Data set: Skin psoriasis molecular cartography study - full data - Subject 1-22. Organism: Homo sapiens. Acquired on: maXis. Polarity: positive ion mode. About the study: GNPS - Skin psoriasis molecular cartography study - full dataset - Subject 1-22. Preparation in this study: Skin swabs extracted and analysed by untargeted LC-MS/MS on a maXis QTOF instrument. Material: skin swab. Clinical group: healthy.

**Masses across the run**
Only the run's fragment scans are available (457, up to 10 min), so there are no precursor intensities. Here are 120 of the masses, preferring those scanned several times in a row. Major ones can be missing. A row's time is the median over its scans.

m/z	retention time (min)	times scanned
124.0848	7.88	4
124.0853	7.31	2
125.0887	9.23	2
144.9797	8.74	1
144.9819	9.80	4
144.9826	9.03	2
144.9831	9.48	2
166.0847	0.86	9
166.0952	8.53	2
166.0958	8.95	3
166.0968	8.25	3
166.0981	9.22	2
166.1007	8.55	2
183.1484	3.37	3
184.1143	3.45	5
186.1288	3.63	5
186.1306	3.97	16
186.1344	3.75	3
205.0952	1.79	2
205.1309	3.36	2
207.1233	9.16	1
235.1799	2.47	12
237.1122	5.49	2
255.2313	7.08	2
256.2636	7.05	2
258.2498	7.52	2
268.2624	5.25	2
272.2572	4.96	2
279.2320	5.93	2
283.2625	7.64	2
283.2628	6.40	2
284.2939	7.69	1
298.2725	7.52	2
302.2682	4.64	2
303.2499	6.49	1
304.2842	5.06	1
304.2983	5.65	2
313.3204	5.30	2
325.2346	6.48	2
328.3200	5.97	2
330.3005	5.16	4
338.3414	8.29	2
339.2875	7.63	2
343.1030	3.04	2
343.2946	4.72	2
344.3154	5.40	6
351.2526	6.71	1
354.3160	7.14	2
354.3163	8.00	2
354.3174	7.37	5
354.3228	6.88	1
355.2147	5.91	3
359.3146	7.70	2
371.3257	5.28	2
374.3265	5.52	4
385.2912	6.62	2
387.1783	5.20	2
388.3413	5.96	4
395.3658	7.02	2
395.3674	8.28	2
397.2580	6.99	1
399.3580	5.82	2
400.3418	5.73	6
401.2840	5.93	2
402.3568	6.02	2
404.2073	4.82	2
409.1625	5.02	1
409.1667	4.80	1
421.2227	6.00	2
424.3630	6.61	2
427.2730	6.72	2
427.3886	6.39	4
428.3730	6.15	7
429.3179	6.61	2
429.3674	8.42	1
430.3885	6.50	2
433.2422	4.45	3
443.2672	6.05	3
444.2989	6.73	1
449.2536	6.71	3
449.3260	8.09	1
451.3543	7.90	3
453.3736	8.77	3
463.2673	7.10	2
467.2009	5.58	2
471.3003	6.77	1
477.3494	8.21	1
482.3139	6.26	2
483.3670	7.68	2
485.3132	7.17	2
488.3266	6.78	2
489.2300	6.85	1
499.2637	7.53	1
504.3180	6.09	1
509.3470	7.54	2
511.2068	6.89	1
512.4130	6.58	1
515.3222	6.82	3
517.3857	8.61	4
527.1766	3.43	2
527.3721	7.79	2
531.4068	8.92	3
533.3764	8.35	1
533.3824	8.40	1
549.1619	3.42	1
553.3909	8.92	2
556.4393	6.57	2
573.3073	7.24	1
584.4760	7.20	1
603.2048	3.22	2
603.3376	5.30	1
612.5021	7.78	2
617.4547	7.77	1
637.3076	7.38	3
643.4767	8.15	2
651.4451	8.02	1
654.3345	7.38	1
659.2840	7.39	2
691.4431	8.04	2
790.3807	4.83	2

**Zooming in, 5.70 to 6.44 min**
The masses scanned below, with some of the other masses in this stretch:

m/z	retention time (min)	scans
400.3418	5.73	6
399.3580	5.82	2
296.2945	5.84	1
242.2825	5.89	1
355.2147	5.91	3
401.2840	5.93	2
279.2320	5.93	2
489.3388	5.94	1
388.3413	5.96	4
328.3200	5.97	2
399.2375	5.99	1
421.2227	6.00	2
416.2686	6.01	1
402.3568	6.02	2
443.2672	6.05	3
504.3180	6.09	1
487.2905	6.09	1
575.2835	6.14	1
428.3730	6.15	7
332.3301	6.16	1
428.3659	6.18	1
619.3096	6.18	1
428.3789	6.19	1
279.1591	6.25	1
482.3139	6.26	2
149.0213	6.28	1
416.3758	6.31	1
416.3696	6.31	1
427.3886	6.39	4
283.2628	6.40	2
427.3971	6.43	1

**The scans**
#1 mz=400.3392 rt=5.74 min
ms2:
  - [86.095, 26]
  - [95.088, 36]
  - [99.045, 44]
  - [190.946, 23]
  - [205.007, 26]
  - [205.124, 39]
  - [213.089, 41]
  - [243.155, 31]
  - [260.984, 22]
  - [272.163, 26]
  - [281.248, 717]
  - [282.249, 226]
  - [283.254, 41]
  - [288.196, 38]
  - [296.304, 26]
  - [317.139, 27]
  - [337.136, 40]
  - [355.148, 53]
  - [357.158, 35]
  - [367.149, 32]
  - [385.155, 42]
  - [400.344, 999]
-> Tentative composition C23H46NO4+. A better scan would help confirm this.
Fragment ions: 400.344 = precursor | 281.248 = C18H33O2+

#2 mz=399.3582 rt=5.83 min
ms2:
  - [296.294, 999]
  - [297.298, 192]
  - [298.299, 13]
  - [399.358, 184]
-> [M+H]+ of C23H46N2O3; probably pendecamaine, CCCCCCCCCCCCCCCC(=O)NCCC[N+](C)(C)CC(=O)[O-] or a near isomer. Class: Carboxylic acids and derivatives.
Fragment ions: 399.358 = precursor | 296.294 = C19H38NO+

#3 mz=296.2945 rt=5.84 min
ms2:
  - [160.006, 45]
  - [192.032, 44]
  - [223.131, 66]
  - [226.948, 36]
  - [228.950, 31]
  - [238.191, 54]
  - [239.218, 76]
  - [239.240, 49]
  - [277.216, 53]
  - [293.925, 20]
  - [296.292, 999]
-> Tentative composition C19H38NO+. A better scan would help confirm this.

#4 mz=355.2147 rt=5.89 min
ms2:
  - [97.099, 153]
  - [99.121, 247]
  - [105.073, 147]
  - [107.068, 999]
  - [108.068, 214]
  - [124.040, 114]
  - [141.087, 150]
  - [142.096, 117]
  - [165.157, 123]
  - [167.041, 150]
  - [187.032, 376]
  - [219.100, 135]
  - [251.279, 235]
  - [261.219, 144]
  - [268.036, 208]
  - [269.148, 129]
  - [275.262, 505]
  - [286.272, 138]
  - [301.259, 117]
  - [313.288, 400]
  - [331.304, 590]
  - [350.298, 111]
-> Tentative composition C16H35O6S+. A better scan would help confirm this. Much of the strong signal is not assigned to this ion.

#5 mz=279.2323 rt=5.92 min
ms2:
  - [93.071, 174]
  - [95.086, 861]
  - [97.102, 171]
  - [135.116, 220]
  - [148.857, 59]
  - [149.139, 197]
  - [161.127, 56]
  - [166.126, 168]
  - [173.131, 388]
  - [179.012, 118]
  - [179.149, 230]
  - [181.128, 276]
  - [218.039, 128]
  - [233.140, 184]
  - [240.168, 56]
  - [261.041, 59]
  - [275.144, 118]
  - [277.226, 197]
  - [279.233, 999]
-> Tentative composition C18H31O2+.

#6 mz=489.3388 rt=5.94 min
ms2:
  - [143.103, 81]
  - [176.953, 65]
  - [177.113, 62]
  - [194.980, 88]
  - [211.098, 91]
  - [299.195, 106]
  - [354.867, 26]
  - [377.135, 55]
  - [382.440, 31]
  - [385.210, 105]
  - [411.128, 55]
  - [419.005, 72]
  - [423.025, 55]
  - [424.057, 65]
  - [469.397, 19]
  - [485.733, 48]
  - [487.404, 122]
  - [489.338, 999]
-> Ion formula C24H50NaO8+; adduct and structure open. Another ion of the same compound would help confirm this.

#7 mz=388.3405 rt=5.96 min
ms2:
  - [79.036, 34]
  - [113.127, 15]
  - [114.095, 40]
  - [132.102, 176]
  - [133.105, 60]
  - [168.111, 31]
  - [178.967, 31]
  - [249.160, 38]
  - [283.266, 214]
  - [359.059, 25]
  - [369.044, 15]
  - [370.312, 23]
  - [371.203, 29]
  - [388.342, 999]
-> Tentative composition C22H46NO4+. A better scan would help confirm this.

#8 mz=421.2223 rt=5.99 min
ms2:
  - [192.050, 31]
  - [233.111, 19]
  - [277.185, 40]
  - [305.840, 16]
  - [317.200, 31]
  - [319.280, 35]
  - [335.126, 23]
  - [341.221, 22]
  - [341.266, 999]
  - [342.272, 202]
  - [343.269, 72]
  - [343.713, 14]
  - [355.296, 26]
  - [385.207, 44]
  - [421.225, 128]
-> [M+Na]+ of C18H38O7S; probably 2-[2-(2-dodecoxyethoxy)ethoxy]ethyl hydrogen sulfate, CCCCCCCCCCCCOCCOCCOCCOS(=O)(=O)O or a near isomer.
Fragment ions: 421.225 = precursor | 341.266 = C18H38NaO4+ (SO3 lost)

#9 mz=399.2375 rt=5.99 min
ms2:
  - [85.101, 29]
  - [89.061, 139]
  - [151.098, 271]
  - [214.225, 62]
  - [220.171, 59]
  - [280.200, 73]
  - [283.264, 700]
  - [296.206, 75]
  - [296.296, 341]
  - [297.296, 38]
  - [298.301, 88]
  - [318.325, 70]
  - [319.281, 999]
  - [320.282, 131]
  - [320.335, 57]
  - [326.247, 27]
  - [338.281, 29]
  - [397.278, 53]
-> Tentative composition C18H39O7S+. A better scan would help confirm this.

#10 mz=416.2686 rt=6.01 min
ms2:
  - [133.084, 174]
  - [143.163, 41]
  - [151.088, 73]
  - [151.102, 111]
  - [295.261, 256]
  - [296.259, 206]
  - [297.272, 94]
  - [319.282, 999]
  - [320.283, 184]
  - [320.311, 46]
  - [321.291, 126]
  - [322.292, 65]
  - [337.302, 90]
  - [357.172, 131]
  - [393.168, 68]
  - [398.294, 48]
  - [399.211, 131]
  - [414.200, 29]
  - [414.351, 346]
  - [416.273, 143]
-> Elutes with scan 8, and the two masses fit one molecule, C18H38O7S, as [M+Na]+ there and [M+NH4]+ here. The ion is then C18H42NO7S+.

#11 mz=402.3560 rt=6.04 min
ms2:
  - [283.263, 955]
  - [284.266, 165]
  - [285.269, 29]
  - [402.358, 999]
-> [M]+ of C23H48NO4; probably 2-hexadecanoyloxyethyl-bis(2-hydroxyethyl)-methylazanium, CCCCCCCCCCCCCCCC(=O)OCC[N+](C)(CCO)CCO or a near isomer.
Fragment ions: 402.358 = precursor | 283.263 = C18H35O2+

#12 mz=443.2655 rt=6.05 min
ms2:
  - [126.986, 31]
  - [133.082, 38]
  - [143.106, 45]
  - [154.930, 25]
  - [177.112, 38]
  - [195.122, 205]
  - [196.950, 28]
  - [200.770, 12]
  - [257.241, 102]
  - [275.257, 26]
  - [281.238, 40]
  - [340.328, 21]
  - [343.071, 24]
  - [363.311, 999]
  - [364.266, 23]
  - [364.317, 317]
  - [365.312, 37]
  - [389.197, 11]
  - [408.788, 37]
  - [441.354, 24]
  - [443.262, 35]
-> [M+H]+ of C20H42O8S; a weak lead is CCCCCCCCCCCCOCCOCCOCCOCCOS(=O)(=O)O or something close to it. A better scan would help confirm this.
Fragment ions: 443.262 = precursor | 363.311 = C20H43O5+ (SO3 lost) | 143.106 = C8H15O2+

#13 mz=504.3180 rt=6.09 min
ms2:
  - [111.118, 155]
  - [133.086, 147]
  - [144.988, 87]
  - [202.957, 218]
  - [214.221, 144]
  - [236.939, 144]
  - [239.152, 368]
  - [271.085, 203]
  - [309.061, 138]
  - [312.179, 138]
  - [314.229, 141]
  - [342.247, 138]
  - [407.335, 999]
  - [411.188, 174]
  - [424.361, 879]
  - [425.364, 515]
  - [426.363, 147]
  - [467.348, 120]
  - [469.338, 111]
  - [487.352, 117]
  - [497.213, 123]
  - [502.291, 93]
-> Tentative composition C22H50NO9S+. A better scan would help confirm this.

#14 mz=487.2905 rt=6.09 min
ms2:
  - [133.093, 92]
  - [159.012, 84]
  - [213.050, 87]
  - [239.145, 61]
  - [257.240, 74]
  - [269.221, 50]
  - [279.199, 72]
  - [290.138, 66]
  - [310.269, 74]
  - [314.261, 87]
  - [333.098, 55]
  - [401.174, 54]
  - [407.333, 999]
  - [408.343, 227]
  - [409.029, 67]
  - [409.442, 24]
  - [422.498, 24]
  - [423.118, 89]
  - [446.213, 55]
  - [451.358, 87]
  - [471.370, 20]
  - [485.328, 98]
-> [M+H]+ of C22H46O9S; a weak lead is C12-alkyl-5-ethoxy-sulfate, CCCCCCCCCCCCOCCOCCOCCOCCOCCOS(=O)(=O)O or something close to it. Class: Organic sulfuric acids and derivatives. A better scan would help confirm this.
Fragment ions: 407.333 = C22H47O6+ (SO3 lost) | 279.199 = C14H31O3S+ | 239.145 = C14H23OS+ | 159.012 = C6H7O3S+

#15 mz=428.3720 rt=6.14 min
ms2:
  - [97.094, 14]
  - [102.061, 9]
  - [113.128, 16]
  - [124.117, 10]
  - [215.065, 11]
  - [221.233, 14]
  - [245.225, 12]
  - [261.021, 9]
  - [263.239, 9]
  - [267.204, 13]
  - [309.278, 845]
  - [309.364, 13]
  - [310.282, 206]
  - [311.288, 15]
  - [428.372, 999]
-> Ion formula C25H50NO4+; adduct and structure open. A better scan would help confirm this.
Fragment ions: 428.372 = precursor | 309.278 = C20H37O2+
Possible structures for C25H50NO4 [M]+ (probability): CCCCCCCCC=CCCCCCCCC(=O)OCC[N+](C)(CCO)CCO: 0.10 | CCCCCCCCCCCCCCCC(CC(=O)OCC[N+](C)(C)C)OC(C)=O (in silico): 0.05 | other: 0.85

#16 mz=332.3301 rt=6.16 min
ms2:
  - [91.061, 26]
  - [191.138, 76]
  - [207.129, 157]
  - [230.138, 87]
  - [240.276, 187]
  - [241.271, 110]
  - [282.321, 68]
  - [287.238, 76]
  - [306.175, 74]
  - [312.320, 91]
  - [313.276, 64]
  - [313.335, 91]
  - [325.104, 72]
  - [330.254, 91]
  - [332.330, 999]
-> Ion formula C23H42N+; adduct and structure open. A better scan would help confirm this.

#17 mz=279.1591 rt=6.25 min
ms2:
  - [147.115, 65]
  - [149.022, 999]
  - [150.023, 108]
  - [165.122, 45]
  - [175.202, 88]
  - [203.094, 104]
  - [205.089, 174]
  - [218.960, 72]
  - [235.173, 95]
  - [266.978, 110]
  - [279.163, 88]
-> Tentative composition C16H23O4+. A better scan would help confirm this. Much of the strong signal is not assigned to this ion.

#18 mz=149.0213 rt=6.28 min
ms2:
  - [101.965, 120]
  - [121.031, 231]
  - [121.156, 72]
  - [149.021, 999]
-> Tentative composition C6H6NaO3+. A better scan would help confirm this.

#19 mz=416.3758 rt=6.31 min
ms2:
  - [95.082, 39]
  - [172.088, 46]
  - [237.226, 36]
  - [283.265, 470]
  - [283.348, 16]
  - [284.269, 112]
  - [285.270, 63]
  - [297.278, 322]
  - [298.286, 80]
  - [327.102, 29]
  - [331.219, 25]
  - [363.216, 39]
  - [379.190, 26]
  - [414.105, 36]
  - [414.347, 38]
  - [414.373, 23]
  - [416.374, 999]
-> Tentative composition C24H50NO4+.
Fragment ions: 416.374 = precursor | 297.278 = C19H37O2+ | 283.265 = C18H35O2+

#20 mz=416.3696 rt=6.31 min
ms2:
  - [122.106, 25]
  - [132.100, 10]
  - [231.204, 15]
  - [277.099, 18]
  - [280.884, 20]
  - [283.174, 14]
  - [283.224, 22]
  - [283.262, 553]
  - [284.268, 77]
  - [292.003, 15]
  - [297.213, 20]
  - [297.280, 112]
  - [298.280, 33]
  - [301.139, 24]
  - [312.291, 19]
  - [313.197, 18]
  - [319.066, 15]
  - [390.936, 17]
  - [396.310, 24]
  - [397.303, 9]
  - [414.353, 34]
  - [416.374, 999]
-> Tentative composition C24H50NO4+. A better scan would help confirm this.
Fragment ions: 416.374 = precursor | 297.280 = C19H37O2+ | 283.262 = C18H35O2+

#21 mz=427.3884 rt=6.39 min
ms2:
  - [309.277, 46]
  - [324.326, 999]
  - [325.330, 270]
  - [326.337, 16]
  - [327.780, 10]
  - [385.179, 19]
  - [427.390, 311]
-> [M+H]+ of C25H50N2O3; a weak lead is carboxymethyl-dimethyl-[3-(octadecanoylamino)propyl]azanium, CCCCCCCCCCCCCCCCCC(=O)NCCC[N+](C)(C)CC(=O)[O-] or something close to it.
Fragment ions: 427.390 = precursor | 324.326 = C21H42NO+ | 309.277 = C20H37O2+

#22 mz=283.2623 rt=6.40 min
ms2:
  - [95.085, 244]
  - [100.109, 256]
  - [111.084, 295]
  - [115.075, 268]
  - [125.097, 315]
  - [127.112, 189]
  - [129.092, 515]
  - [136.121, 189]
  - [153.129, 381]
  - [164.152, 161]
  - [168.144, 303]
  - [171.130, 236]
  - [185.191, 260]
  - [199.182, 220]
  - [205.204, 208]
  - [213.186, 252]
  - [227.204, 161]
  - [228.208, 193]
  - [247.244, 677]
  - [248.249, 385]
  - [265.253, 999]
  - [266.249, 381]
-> Likely formula C18H34O2 ([M+H]+, ion C18H35O2+).
Fragment ions: 265.253 = C18H33O+ (H2O lost) | 247.244 = C18H31+ (2 H2O lost) | 213.186 = C13H25O2+ (C5H10 lost) | 185.191 = C12H25O+ (C6H10O lost) | 129.092 = C7H13O2+ | 127.112 = C8H15O+ | 125.097 = C8H13O+ | 115.075 = C6H11O2+ | 95.085 = C7H11+
Possible structures for C18H34O2 [M+H]+ (probability): 5-tetradecyloxolan-2-one, CCCCCCCCCCCCCCC1CCC(=O)O1: 0.33 | 16-propyl-oxacyclohexadecan-2-one, CCCC1CCCCCCCCCCCCCC(=O)O1: 0.03 | other: 0.64

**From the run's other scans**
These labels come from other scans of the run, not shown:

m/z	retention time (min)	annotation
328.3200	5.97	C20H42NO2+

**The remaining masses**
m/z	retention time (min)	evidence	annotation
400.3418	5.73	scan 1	tentatively C23H46NO4+
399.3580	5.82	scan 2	likely pendecamaine or an isomer, C23H46N2O3 [M+H]+, usually a lab contaminant
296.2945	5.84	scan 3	tentatively C19H38NO+
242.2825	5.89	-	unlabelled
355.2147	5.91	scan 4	tentatively C16H35O6S+ (the spectrum may be mixed)
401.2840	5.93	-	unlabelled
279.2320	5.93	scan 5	tentatively C18H31O2+
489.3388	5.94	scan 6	probably C24H50NaO8+
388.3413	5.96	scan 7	tentatively C22H46NO4+
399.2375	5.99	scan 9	tentatively C18H39O7S+
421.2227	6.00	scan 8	likely 2-[2-(2-dodecoxyethoxy)ethoxy]ethyl hydrogen sulfate or an isomer, C18H38O7S [M+Na]+, usually a lab contaminant
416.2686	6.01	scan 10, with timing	probably [M+NH4]+ of the molecule that gives 421.2227 (C18H38O7S), usually a lab contaminant
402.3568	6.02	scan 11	likely 2-hexadecanoyloxyethyl-bis(2-hydroxyethyl)-methylazanium or an isomer, C23H48NO4 [M]+, usually a lab contaminant
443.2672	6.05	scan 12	tentatively CCCCCCCCCCCCOCCOCCOCCOCCOS(=O)(=O)O or an isomer, C20H42O8S [M+H]+, usually a lab contaminant
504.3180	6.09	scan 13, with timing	probably [M+NH4]+ of the molecule that gives 487.2905 (tentatively C12-alkyl-5-ethoxy-sulfate or an isomer), usually a lab contaminant
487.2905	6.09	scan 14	tentatively C12-alkyl-5-ethoxy-sulfate or an isomer, C22H46O9S [M+H]+, usually a lab contaminant
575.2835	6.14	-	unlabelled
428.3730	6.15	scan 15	probably C25H50NO4+
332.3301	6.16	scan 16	probably C23H42N+
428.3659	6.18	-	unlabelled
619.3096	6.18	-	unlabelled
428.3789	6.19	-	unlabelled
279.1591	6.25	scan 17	tentatively C16H23O4+ (the spectrum may be mixed)
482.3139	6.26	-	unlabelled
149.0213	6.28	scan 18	tentatively C6H6NaO3+
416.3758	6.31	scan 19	tentatively C24H50NO4+
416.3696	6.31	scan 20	tentatively C24H50NO4+
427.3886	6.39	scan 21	tentatively carboxymethyl-dimethyl-[3-(octadecanoylamino)propyl]azanium or an isomer, C25H50N2O3 [M+H]+, usually a lab contaminant
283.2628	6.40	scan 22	probably C18H34O2 [M+H]+
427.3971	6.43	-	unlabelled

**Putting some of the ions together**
- At 6.00 min, 2 masses probably come from one molecule, likely 2-[2-(2-dodecoxyethoxy)ethoxy]ethyl hydrogen sulfate or an isomer (C18H38O7S), usually a lab contaminant: 421.2227 [M+Na]+ and 416.2686 [M+NH4]+.
- At 6.09 min, 2 masses probably come from one molecule, tentatively C12-alkyl-5-ethoxy-sulfate or an isomer (C22H46O9S), usually a lab contaminant: 487.2905 [M+H]+ and 504.3180 [M+NH4]+.